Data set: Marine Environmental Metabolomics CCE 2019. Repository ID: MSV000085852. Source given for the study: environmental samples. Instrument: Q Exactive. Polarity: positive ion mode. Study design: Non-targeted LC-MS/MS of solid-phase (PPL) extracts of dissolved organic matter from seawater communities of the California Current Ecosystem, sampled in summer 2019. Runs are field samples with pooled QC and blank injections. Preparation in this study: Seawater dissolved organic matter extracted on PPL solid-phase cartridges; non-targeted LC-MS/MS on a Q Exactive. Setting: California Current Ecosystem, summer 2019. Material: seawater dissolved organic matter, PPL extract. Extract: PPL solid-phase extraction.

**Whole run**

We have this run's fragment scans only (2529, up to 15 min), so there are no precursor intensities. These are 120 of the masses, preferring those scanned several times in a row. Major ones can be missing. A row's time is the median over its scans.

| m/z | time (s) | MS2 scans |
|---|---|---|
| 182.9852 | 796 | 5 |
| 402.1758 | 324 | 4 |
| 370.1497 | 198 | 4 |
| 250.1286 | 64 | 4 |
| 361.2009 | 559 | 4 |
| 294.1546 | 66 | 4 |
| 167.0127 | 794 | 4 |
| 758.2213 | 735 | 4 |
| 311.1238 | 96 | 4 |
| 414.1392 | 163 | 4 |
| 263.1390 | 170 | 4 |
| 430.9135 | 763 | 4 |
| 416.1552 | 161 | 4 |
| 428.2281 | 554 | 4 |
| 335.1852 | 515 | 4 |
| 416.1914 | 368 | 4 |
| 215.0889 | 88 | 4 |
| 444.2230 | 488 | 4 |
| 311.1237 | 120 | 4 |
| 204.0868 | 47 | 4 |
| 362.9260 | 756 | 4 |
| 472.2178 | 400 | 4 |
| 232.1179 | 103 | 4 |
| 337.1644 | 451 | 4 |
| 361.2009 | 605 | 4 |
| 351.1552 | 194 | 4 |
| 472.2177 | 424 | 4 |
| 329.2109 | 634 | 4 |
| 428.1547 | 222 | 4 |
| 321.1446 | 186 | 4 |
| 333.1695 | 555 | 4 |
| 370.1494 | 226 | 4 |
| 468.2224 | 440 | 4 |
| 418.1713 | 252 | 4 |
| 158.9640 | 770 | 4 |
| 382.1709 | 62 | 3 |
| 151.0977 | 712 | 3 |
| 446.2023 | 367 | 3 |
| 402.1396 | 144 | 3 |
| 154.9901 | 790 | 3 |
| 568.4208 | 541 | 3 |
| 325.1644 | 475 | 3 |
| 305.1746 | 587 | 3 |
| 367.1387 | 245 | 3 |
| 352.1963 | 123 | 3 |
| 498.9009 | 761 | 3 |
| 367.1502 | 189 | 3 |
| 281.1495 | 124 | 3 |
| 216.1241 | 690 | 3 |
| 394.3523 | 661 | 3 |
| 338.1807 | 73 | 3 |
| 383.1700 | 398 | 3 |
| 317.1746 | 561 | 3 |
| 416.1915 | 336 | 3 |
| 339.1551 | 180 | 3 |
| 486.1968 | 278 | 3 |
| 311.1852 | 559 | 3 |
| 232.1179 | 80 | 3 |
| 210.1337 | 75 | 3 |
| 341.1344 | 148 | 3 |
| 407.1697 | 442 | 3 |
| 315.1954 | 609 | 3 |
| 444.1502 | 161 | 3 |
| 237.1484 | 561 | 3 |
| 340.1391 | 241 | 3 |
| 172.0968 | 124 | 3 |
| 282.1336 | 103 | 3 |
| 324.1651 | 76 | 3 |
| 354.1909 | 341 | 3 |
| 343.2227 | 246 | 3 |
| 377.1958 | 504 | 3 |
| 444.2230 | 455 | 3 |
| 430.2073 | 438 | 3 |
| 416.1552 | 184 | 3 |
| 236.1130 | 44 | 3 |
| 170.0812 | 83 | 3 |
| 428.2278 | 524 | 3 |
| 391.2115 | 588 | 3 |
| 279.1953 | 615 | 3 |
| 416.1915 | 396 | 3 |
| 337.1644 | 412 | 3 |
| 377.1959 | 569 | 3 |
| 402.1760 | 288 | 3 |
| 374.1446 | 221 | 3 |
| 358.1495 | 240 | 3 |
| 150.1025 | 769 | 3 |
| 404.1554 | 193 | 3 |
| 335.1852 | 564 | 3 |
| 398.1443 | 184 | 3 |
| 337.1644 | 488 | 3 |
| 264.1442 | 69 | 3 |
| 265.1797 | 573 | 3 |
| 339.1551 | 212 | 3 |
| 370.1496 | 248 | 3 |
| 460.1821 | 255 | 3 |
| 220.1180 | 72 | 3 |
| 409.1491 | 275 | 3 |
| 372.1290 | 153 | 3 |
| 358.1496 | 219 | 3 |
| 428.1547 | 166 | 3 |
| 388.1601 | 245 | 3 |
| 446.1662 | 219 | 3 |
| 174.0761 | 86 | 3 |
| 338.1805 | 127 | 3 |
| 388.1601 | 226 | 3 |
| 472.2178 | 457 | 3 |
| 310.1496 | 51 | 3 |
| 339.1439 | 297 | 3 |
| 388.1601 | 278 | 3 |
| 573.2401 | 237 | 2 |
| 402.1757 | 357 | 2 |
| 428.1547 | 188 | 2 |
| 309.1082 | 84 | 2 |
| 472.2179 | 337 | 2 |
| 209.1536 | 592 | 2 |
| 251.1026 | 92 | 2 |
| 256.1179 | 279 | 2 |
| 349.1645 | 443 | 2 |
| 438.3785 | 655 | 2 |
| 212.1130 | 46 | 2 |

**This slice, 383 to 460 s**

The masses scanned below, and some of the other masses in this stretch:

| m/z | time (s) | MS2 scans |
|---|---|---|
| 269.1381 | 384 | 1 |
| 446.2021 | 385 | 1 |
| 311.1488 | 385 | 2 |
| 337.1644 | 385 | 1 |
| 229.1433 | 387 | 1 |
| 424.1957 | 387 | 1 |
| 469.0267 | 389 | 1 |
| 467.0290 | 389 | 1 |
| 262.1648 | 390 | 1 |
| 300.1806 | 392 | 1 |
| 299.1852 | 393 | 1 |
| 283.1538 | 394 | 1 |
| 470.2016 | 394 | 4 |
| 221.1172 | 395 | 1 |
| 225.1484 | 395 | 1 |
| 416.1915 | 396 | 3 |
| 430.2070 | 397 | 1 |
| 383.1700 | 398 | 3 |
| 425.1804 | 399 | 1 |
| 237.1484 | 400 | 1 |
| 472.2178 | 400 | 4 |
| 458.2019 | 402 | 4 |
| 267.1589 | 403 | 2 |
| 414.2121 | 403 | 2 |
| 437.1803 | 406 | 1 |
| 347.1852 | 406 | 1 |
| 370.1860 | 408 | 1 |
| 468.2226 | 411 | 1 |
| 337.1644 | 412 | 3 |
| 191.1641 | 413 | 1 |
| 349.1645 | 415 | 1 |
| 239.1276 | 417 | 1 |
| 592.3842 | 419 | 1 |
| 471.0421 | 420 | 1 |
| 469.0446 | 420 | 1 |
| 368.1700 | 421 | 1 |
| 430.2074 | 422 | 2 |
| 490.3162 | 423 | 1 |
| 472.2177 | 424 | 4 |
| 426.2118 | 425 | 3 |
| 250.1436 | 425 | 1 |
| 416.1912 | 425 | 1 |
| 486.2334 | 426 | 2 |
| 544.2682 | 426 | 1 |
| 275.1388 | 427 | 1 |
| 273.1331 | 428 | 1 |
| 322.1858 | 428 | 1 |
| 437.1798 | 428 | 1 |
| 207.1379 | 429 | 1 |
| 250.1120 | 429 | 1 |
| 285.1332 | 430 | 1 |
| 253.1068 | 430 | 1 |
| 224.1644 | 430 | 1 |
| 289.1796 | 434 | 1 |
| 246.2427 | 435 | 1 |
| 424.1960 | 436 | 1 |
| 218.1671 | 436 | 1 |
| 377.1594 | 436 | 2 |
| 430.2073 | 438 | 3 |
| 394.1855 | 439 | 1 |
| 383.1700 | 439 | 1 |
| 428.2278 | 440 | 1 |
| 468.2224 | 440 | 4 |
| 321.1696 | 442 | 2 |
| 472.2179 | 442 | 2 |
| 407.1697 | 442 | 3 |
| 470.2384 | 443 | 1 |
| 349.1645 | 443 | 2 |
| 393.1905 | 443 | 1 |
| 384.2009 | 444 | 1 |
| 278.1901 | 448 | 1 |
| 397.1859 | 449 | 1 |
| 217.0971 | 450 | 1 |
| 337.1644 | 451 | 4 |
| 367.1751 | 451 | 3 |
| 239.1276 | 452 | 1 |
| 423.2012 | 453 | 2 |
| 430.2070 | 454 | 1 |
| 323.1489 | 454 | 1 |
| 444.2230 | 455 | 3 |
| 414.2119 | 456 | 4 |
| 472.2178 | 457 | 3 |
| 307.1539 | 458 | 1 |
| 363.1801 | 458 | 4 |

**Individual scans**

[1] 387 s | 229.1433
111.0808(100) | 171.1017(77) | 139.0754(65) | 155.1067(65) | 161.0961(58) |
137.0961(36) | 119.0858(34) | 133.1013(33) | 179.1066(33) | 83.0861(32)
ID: Likely formula C12H20O4 ([M+H]+, ion C12H21O4+).
Peak assignments: 83.0861 C6H11+; 111.0808 C7H11O+; 119.0858 C9H11+; 133.1013 C10H13+; 137.0961 C9H13O+; 139.0754 C8H11O2+; 155.1067 C9H15O2+; 161.0961 C11H13O+; 171.1017 C9H15O3+; 179.1066 C11H15O2+

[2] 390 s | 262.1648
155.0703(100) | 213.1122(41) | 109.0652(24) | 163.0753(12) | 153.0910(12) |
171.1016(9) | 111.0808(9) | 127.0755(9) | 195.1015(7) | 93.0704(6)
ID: Likely formula C12H20O5 ([M+NH4]+, ion C12H24NO5+). Much of the strong signal is not assigned to this ion.

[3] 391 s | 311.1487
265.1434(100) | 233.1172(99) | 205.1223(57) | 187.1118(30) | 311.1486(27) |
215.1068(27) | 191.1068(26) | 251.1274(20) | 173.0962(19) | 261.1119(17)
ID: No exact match. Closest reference: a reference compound, COC(=O)C1=CC(O)C23OOC1CC2(C)CCC3C(C)C ([M+H]+ 297.1697), shifted by +13.9793 (+O -H2). Formula C16H22O6, [M+H]+. The link is tentative.
Peak assignments: 187.1118 C13H15O+; 191.1068 C12H15O2+; 205.1223 C13H17O2+; 215.1068 C14H15O2+; 233.1172 C14H17O3+; 265.1434 C15H21O4+; 311.1486 C16H23O6+ (precursor)

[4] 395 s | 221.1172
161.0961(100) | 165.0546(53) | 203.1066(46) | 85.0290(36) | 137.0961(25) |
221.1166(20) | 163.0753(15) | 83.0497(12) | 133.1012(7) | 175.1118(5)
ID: Ion formula C13H17O3+; adduct and structure open.
Peak assignments: 83.0497 C5H7O+; 85.0290 C4H5O2+; 133.1012 C10H13+; 137.0961 C9H13O+; 161.0961 C11H13O+; 163.0753 C10H11O2+; 165.0546 C9H9O3+; 175.1118 C12H15O+; 203.1066 C13H15O2+; 221.1166 C13H17O3+ (precursor)

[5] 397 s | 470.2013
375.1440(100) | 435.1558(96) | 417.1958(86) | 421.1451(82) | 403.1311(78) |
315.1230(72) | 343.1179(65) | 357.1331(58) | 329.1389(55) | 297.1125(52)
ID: Likely formula C22H28O10 ([M+NH4]+, ion C22H32NO10+).
Peak assignments: 329.1389 C19H21O5+; 343.1179 C19H19O6+; 357.1331 C20H21O6+; 375.1440 C20H23O7+

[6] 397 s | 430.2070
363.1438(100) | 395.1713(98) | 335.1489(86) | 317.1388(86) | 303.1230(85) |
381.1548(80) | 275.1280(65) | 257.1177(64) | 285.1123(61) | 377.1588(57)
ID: Likely formula C20H28O9 ([M+NH4]+, ion C20H32NO9+).
Peak assignments: 285.1123 C17H17O4+; 303.1230 C17H19O5+; 317.1388 C18H21O5+; 335.1489 C18H23O6+; 363.1438 C19H23O7+; 381.1548 C19H25O8+; 395.1713 C20H27O8+

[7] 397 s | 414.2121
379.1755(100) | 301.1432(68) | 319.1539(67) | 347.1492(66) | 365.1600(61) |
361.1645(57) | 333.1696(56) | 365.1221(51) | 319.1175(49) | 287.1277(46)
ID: Likely formula C20H28O8 ([M+NH4]+, ion C20H32NO8+).
Peak assignments: 287.1277 C17H19O4+; 301.1432 C18H21O4+; 319.1175 C17H19O6+; 319.1539 C18H23O5+; 333.1696 C19H25O5+; 347.1492 C19H23O6+; 361.1645 C20H25O6+; 365.1600 C19H25O7+; 379.1755 C20H27O7+

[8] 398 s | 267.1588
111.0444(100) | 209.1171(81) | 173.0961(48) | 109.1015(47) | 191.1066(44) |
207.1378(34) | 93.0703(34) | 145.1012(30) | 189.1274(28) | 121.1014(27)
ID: Likely formula C15H22O4 ([M+H]+, ion C15H23O4+).
Peak assignments: 93.0703 C7H9+; 109.1015 C8H13+; 111.0444 C6H7O2+; 121.1014 C9H13+; 189.1274 C13H17O+; 191.1066 C12H15O2+; 207.1378 C13H19O2+; 209.1171 C12H17O3+

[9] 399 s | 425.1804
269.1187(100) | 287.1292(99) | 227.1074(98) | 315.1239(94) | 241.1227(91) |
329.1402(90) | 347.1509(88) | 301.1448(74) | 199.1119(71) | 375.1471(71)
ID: Ion formula C21H29O9+; adduct and structure open.
Peak assignments: 199.1119 C14H15O+; 227.1074 C15H15O2+; 241.1227 C16H17O2+; 287.1292 C17H19O4+; 301.1448 C18H21O4+; 315.1239 C18H19O5+; 329.1402 C19H21O5+; 347.1509 C19H23O6+

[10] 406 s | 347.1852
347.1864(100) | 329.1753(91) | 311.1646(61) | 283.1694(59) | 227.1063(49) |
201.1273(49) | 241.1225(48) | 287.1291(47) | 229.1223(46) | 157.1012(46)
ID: Ion formula C20H27O5+; adduct and structure open.
Peak assignments: 201.1273 C14H17O+; 229.1223 C15H17O2+; 241.1225 C16H17O2+; 283.1694 C19H23O2+; 287.1291 C17H19O4+; 311.1646 C20H23O3+; 329.1753 C20H25O4+; 347.1864 C20H27O5+ (precursor)

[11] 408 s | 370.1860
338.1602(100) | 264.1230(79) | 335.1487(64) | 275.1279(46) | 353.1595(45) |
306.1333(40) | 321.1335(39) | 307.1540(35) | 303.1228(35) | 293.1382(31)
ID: Ion formula C18H28NO7+; adduct and structure open.
Peak assignments: 264.1230 C14H18NO4+; 275.1279 C16H19O4+; 293.1382 C16H21O5+; 303.1228 C17H19O5+; 307.1540 C17H23O5+; 321.1335 C17H21O6+; 335.1487 C18H23O6+; 338.1602 C17H24NO6+; 353.1595 C18H25O7+

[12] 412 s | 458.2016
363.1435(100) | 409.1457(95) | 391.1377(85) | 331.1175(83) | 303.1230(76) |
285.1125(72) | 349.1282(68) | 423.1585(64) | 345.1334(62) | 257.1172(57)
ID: Likely formula C21H28O10 ([M+NH4]+, ion C21H32NO10+).
Peak assignments: 331.1175 C18H19O6+; 345.1334 C19H21O6+; 349.1282 C18H21O7+

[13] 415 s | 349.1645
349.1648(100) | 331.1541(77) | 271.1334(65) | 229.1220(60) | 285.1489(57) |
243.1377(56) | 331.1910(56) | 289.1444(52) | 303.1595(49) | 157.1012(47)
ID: Ion formula C19H25O6+; adduct and structure open.
Peak assignments: 229.1220 C15H17O2+; 271.1334 C17H19O3+; 285.1489 C18H21O3+; 289.1444 C17H21O4+; 303.1595 C18H23O4+; 331.1541 C19H23O5+; 349.1648 C19H25O6+ (precursor)

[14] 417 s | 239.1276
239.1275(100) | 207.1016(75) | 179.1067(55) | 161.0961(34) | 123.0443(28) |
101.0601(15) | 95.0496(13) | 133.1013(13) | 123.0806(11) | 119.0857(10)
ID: Likely formula C13H18O4 ([M+H]+, ion C13H19O4+).
Peak assignments: 95.0496 C6H7O+; 101.0601 C5H9O2+; 119.0857 C9H11+; 123.0443 C7H7O2+; 123.0806 C8H11O+; 133.1013 C10H13+; 161.0961 C11H13O+; 179.1067 C11H15O2+; 207.1016 C12H15O3+; 239.1275 C13H19O4+ (precursor)

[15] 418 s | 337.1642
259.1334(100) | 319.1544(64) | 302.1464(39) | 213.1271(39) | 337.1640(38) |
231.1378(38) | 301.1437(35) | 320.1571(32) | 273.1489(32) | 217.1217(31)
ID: Likely formula C18H24O6 ([M+H]+, ion C18H25O6+).
Peak assignments: 213.1271 C15H17O+; 231.1378 C15H19O2+; 259.1334 C16H19O3+; 273.1489 C17H21O3+; 301.1437 C18H21O4+; 319.1544 C18H23O5+; 337.1640 C18H25O6+ (precursor)

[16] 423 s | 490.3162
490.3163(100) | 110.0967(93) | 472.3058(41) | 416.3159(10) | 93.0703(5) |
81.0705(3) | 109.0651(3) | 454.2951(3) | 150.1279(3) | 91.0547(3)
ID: Ion formula C28H44NO6+; adduct and structure open.
Peak assignments: 93.0703 C7H9+; 110.0967 C7H12N+; 416.3159 C26H42NO3+; 472.3058 C28H42NO5+; 490.3163 C28H44NO6+ (precursor)

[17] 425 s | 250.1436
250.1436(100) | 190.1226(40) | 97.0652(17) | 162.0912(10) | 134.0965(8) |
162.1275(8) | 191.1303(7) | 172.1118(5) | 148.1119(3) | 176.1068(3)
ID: Ion formula C14H20NO3+; adduct and structure open.
Peak assignments: 97.0652 C6H9O+; 134.0965 C9H12N+; 148.1119 C10H14N+; 162.0912 C10H12NO+; 162.1275 C11H16N+; 172.1118 C12H14N+; 176.1068 C11H14NO+; 190.1226 C12H16NO+; 191.1303 C12H17NO+•; 250.1436 C14H20NO3+ (precursor)

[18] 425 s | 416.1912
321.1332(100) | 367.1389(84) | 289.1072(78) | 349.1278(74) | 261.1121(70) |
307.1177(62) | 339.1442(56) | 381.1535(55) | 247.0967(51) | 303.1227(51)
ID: Likely formula C19H26O9 ([M+NH4]+, ion C19H30NO9+).
Peak assignments: 289.1072 C16H17O5+; 303.1227 C17H19O5+; 307.1177 C16H19O6+; 321.1332 C17H21O6+; 339.1442 C17H23O7+; 367.1389 C18H23O8+

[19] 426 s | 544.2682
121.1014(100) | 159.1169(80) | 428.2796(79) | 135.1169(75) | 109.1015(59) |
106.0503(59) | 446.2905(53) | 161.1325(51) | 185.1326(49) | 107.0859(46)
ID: Small ions: 161.1325 C12H17+, 159.1169 C12H15+, 135.1169 C10H15+, 121.1014 C9H13+, 109.1015 C8H13+, 107.0859 C8H11+, 106.0503 C3H8NO3+. Tentative formulas, best first: C25H42N3O8S+, score 0.38; C26H43NO9P+, score 0.10.

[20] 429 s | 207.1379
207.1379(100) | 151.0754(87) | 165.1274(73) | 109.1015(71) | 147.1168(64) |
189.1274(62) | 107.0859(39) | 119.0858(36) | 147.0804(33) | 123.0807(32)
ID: Ion formula C13H19O2+; adduct and structure open.
Peak assignments: 107.0859 C8H11+; 109.1015 C8H13+; 119.0858 C9H11+; 123.0807 C8H11O+; 147.0804 C10H11O+; 147.1168 C11H15+; 151.0754 C9H11O2+; 165.1274 C11H17O+; 189.1274 C13H17O+; 207.1379 C13H19O2+ (precursor)

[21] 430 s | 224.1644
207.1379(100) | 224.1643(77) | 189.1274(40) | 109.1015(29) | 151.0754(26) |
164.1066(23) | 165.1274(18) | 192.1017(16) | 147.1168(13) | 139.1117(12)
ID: Ion formula C13H22NO2+; adduct and structure open.
Peak assignments: 109.1015 C8H13+; 139.1117 C9H15O+; 147.1168 C11H15+; 151.0754 C9H11O2+; 164.1066 C10H14NO+; 165.1274 C11H17O+; 189.1274 C13H17O+; 207.1379 C13H19O2+; 224.1643 C13H22NO2+ (precursor)

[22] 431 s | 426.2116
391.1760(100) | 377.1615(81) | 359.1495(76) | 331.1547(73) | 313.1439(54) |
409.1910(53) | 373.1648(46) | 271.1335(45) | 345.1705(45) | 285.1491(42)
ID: Likely formula C21H28O8 ([M+NH4]+, ion C21H32NO8+).
Peak assignments: 285.1491 C18H21O3+; 313.1439 C19H21O4+; 331.1547 C19H23O5+; 345.1705 C20H25O5+; 359.1495 C20H23O6+; 373.1648 C21H25O6+; 377.1615 C20H25O7+; 391.1760 C21H27O7+

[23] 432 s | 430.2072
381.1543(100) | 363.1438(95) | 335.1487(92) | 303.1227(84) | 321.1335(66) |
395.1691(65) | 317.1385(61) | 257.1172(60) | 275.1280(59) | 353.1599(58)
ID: Likely formula C20H28O9 ([M+NH4]+, ion C20H32NO9+).
Peak assignments: 303.1227 C17H19O5+; 317.1385 C18H21O5+; 321.1335 C17H21O6+; 335.1487 C18H23O6+; 353.1599 C18H25O7+; 363.1438 C19H23O7+; 381.1543 C19H25O8+

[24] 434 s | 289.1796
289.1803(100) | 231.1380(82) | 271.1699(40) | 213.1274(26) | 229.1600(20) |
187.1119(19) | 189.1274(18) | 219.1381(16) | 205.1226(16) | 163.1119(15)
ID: Ion formula C18H25O3+; adduct and structure open.
Peak assignments: 163.1119 C11H15O+; 187.1119 C13H15O+; 189.1274 C13H17O+; 205.1226 C13H17O2+; 213.1274 C15H17O+; 219.1381 C14H19O2+; 229.1600 C16H21O+; 231.1380 C15H19O2+; 271.1699 C18H23O2+; 289.1803 C18H25O3+ (precursor)

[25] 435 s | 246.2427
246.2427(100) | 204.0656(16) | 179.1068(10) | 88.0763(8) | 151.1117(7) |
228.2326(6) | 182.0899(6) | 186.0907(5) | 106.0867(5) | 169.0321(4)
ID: Tentative composition C14H32NO2+. This scan alone may not settle the call.

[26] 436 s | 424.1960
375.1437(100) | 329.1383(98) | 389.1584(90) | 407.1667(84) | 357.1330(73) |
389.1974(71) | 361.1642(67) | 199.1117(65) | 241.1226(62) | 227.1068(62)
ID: Likely formula C21H26O8 ([M+NH4]+, ion C21H30NO8+).
Peak assignments: 199.1117 C14H15O+; 227.1068 C15H15O2+; 241.1226 C16H17O2+; 329.1383 C19H21O5+; 357.1330 C20H21O6+; 375.1437 C20H23O7+

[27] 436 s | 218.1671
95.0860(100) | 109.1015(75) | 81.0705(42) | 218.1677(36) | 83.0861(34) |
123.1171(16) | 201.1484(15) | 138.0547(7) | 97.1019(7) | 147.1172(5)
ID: Small ions: 147.1172 C11H15+, 123.1171 C9H15+, 109.1015 C8H13+, 97.1019 C7H13+, 95.0860 C7H11+, 83.0861 C6H11+, 81.0705 C6H9+. Tentative formulas, best first: C12H25ClN+, score 0.10.

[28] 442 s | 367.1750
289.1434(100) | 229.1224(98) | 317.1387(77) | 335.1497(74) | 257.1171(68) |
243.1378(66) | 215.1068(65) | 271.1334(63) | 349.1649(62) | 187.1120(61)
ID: Likely formula C19H26O7 ([M+H]+, ion C19H27O7+).
Peak assignments: 187.1120 C13H15O+; 215.1068 C14H15O2+; 229.1224 C15H17O2+; 243.1378 C16H19O2+; 257.1171 C16H17O3+; 271.1334 C17H19O3+; 289.1434 C17H21O4+; 317.1387 C18H21O5+; 335.1497 C18H23O6+; 349.1649 C19H25O6+

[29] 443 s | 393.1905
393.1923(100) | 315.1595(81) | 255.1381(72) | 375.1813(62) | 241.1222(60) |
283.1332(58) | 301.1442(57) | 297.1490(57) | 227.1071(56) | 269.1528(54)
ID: Ion formula C21H29O7+; adduct and structure open.
Peak assignments: 227.1071 C15H15O2+; 241.1222 C16H17O2+; 255.1381 C17H19O2+; 283.1332 C18H19O3+; 297.1490 C19H21O3+; 301.1442 C18H21O4+; 315.1595 C19H23O4+; 375.1813 C21H27O6+; 393.1923 C21H29O7+ (precursor)

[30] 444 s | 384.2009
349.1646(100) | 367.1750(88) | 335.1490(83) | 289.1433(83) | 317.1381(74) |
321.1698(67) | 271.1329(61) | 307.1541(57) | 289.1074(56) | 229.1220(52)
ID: Likely formula C19H26O7 ([M+NH4]+, ion C19H30NO7+).
Peak assignments: 271.1329 C17H19O3+; 289.1074 C16H17O5+; 289.1433 C17H21O4+; 307.1541 C17H23O5+; 321.1698 C18H25O5+; 335.1490 C18H23O6+; 349.1646 C19H25O6+; 367.1750 C19H27O7+

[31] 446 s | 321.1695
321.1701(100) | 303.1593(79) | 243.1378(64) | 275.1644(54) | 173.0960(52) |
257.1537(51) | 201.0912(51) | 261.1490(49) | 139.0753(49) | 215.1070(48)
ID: Ion formula C18H25O5+; adduct and structure open.
Peak assignments: 139.0753 C8H11O2+; 201.0912 C13H13O2+; 215.1070 C14H15O2+; 243.1378 C16H19O2+; 257.1537 C17H21O2+; 261.1490 C16H21O3+; 275.1644 C17H23O3+; 303.1593 C18H23O4+; 321.1701 C18H25O5+ (precursor)

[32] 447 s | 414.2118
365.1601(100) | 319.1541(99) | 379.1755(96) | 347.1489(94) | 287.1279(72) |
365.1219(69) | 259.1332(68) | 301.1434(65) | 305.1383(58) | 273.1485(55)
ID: Likely formula C20H28O8 ([M+NH4]+, ion C20H32NO8+).
Peak assignments: 273.1485 C17H21O3+; 287.1279 C17H19O4+; 301.1434 C18H21O4+; 305.1383 C17H21O5+; 319.1541 C18H23O5+; 347.1489 C19H23O6+; 365.1601 C19H25O7+; 379.1755 C20H27O7+

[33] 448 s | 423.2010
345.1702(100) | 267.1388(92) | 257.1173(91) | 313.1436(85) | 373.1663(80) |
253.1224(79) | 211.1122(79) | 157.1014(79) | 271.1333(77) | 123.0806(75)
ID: Likely formula C22H30O8 ([M+H]+, ion C22H31O8+).
Peak assignments: 123.0806 C8H11O+; 211.1122 C15H15O+; 257.1173 C16H17O3+; 271.1333 C17H19O3+; 313.1436 C19H21O4+; 345.1702 C20H25O5+; 373.1663 C21H25O6+

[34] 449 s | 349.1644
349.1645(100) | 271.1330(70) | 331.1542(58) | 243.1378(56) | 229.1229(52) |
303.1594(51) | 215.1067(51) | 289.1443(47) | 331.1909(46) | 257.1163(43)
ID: Elutes with scan 30, and the two masses fit one molecule, C19H26O7, as [M+NH4]+ there and [M+H-H2O]+ here. So this ion is probably C19H25O6+.
Peak assignments: 215.1067 C14H15O2+; 229.1229 C15H17O2+; 243.1378 C16H19O2+; 271.1330 C17H19O3+; 289.1443 C17H21O4+; 303.1594 C18H23O4+; 331.1542 C19H23O5+; 349.1645 C19H25O6+ (precursor)

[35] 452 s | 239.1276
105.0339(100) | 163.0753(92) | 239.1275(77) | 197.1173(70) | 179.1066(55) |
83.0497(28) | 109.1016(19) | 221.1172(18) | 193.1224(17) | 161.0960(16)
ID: Likely formula C13H18O4 ([M+H]+, ion C13H19O4+). Class: Benzene and substituted derivatives.
Peak assignments: 83.0497 C5H7O+; 105.0339 C7H5O+; 109.1016 C8H13+; 161.0960 C11H13O+; 163.0753 C10H11O2+; 179.1066 C11H15O2+; 193.1224 C12H17O2+; 197.1173 C11H17O3+; 221.1172 C13H17O3+; 239.1275 C13H19O4+ (precursor)

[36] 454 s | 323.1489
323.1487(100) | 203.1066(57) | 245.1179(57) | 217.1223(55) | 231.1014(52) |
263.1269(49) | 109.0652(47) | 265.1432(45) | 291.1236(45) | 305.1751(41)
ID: Ion formula C17H23O6+; adduct and structure open.
Peak assignments: 109.0652 C7H9O+; 203.1066 C13H15O2+; 217.1223 C14H17O2+; 231.1014 C14H15O3+; 245.1179 C15H17O3+; 291.1236 C16H19O5+; 323.1487 C17H23O6+ (precursor)

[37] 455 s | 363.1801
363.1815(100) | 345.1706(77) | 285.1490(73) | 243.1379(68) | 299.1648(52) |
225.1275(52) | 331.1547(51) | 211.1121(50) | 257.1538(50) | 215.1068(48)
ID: Ion formula C20H27O6+; adduct and structure open.
Peak assignments: 211.1121 C15H15O+; 215.1068 C14H15O2+; 225.1275 C16H17O+; 243.1379 C16H19O2+; 257.1538 C17H21O2+; 285.1490 C18H21O3+; 299.1648 C19H23O3+; 331.1547 C19H23O5+; 345.1706 C20H25O5+; 363.1815 C20H27O6+ (precursor)

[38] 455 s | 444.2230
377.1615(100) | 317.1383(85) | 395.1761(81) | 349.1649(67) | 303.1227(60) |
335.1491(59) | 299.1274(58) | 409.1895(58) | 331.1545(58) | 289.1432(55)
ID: Likely formula C21H30O9 ([M+NH4]+, ion C21H34NO9+).

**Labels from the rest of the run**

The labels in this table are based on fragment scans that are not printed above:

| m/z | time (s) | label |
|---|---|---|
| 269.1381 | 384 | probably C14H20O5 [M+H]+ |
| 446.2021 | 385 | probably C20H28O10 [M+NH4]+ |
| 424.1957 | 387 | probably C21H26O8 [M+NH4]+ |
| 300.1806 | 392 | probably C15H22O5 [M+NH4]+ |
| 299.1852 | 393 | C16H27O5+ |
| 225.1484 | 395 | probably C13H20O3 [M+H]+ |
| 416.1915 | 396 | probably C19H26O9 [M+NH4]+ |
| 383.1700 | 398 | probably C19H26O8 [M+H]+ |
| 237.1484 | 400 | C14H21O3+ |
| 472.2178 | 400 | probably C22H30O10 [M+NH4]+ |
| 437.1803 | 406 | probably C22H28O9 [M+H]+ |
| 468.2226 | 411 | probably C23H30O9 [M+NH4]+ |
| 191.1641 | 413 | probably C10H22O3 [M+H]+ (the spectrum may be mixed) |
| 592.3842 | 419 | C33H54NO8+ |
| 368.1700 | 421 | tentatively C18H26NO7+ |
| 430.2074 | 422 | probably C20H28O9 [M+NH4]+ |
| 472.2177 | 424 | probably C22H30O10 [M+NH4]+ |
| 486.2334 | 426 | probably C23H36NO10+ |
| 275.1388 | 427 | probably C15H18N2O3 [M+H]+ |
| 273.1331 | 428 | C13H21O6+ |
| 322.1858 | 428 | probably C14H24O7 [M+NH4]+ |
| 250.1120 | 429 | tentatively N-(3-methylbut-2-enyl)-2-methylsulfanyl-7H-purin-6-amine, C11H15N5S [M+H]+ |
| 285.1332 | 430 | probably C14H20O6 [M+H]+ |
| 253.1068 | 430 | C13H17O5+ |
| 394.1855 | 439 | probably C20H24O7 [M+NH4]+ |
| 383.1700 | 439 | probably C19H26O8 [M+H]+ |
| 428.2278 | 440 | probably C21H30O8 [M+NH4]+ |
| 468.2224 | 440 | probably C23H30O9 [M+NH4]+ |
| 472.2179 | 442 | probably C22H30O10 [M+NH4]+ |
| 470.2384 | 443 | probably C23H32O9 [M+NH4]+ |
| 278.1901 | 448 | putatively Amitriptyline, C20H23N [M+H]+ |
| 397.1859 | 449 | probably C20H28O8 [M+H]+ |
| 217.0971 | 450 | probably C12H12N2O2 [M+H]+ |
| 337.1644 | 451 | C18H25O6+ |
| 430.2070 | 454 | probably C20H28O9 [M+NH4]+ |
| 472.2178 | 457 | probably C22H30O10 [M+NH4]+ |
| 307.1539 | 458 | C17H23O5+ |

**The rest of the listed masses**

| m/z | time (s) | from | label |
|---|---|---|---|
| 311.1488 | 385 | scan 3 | probably C16H22O6 [M+H]+ |
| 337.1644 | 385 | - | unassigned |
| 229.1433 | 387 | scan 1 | probably C12H20O4 [M+H]+ |
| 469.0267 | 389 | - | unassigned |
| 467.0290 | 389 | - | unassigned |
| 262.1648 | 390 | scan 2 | probably C12H20O5 [M+NH4]+ (the spectrum may be mixed) |
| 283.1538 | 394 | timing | probably [M+H]+ of the molecule that gives 300.1806 (C15H22O5) |
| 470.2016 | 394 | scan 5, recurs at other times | probably C22H28O10 [M+NH4]+ (perhaps background, or a peak's tail) |
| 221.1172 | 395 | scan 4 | C13H17O3+ |
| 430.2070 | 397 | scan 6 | probably C20H28O9 [M+NH4]+ |
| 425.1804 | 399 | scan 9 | C21H29O9+ |
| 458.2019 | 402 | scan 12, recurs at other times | probably C21H28O10 [M+NH4]+ (perhaps background, or a peak's tail) |
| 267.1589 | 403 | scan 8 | probably C15H22O4 [M+H]+ |
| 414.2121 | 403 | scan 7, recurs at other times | probably C20H28O8 [M+NH4]+ (perhaps background, or a peak's tail) |
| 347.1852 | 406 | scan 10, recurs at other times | C20H27O5+ (perhaps background, or a peak's tail) |
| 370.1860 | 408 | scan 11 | C18H28NO7+ |
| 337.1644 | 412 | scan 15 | probably C18H24O6 [M+H]+ |
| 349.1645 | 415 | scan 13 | C19H25O6+ |
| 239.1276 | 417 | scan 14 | probably C13H18O4 [M+H]+ |
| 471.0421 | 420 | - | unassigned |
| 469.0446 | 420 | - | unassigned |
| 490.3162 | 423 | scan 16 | C28H44NO6+ |
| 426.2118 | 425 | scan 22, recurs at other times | probably C21H28O8 [M+NH4]+ (perhaps background, or a peak's tail) |
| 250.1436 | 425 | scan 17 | C14H20NO3+ |
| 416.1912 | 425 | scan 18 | probably C19H26O9 [M+NH4]+ |
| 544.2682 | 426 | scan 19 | unassigned |
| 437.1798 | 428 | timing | probably [M+H-H2O]+ of the molecule that gives 472.2177 (C22H30O10) |
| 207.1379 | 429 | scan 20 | C13H19O2+ |
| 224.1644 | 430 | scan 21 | C13H22NO2+ |
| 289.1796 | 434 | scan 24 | C18H25O3+ |
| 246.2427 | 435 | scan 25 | tentatively C14H32NO2+ |
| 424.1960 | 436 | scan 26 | probably C21H26O8 [M+NH4]+ |
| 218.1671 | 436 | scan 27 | unassigned |
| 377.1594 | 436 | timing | probably [M+H]+ of the molecule that gives 394.1855 (C20H24O7) |
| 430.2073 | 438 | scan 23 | probably C20H28O9 [M+NH4]+ |
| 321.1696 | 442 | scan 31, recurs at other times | C18H25O5+ (perhaps background, or a peak's tail) |
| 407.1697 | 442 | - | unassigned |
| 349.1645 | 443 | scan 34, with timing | probably [M+H-H2O]+ of the molecule that gives 384.2009 (C19H26O7) |
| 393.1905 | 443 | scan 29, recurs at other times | C21H29O7+ (perhaps background, or a peak's tail) |
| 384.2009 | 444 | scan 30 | probably C19H26O7 [M+NH4]+ |
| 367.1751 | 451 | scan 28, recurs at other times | probably C19H26O7 [M+H]+ (perhaps background, or a peak's tail) |
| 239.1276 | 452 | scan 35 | probably C13H18O4 [M+H]+ |
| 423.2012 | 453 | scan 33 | probably C22H30O8 [M+H]+ |
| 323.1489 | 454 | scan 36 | C17H23O6+ |
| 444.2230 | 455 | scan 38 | probably C21H30O9 [M+NH4]+ |
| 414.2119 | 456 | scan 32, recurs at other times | probably C20H28O8 [M+NH4]+ (perhaps background, or a peak's tail) |
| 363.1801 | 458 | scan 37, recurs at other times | C20H27O6+ (perhaps background, or a peak's tail) |

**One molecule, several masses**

- At 392 s, 2 masses probably come from one molecule, C15H22O5: 300.1806 [M+NH4]+ and 283.1538 [M+H]+.
- At 424 s, 2 masses probably come from one molecule, C22H30O10: 472.2177 [M+NH4]+ and 437.1798 [M+H-H2O]+.
- At 439 s, 2 masses probably come from one molecule, C20H24O7: 394.1855 [M+NH4]+ and 377.1594 [M+H]+.
- At 444 s, 2 masses probably come from one molecule, C19H26O7: 384.2009 [M+NH4]+ and 349.1645 [M+H-H2O]+.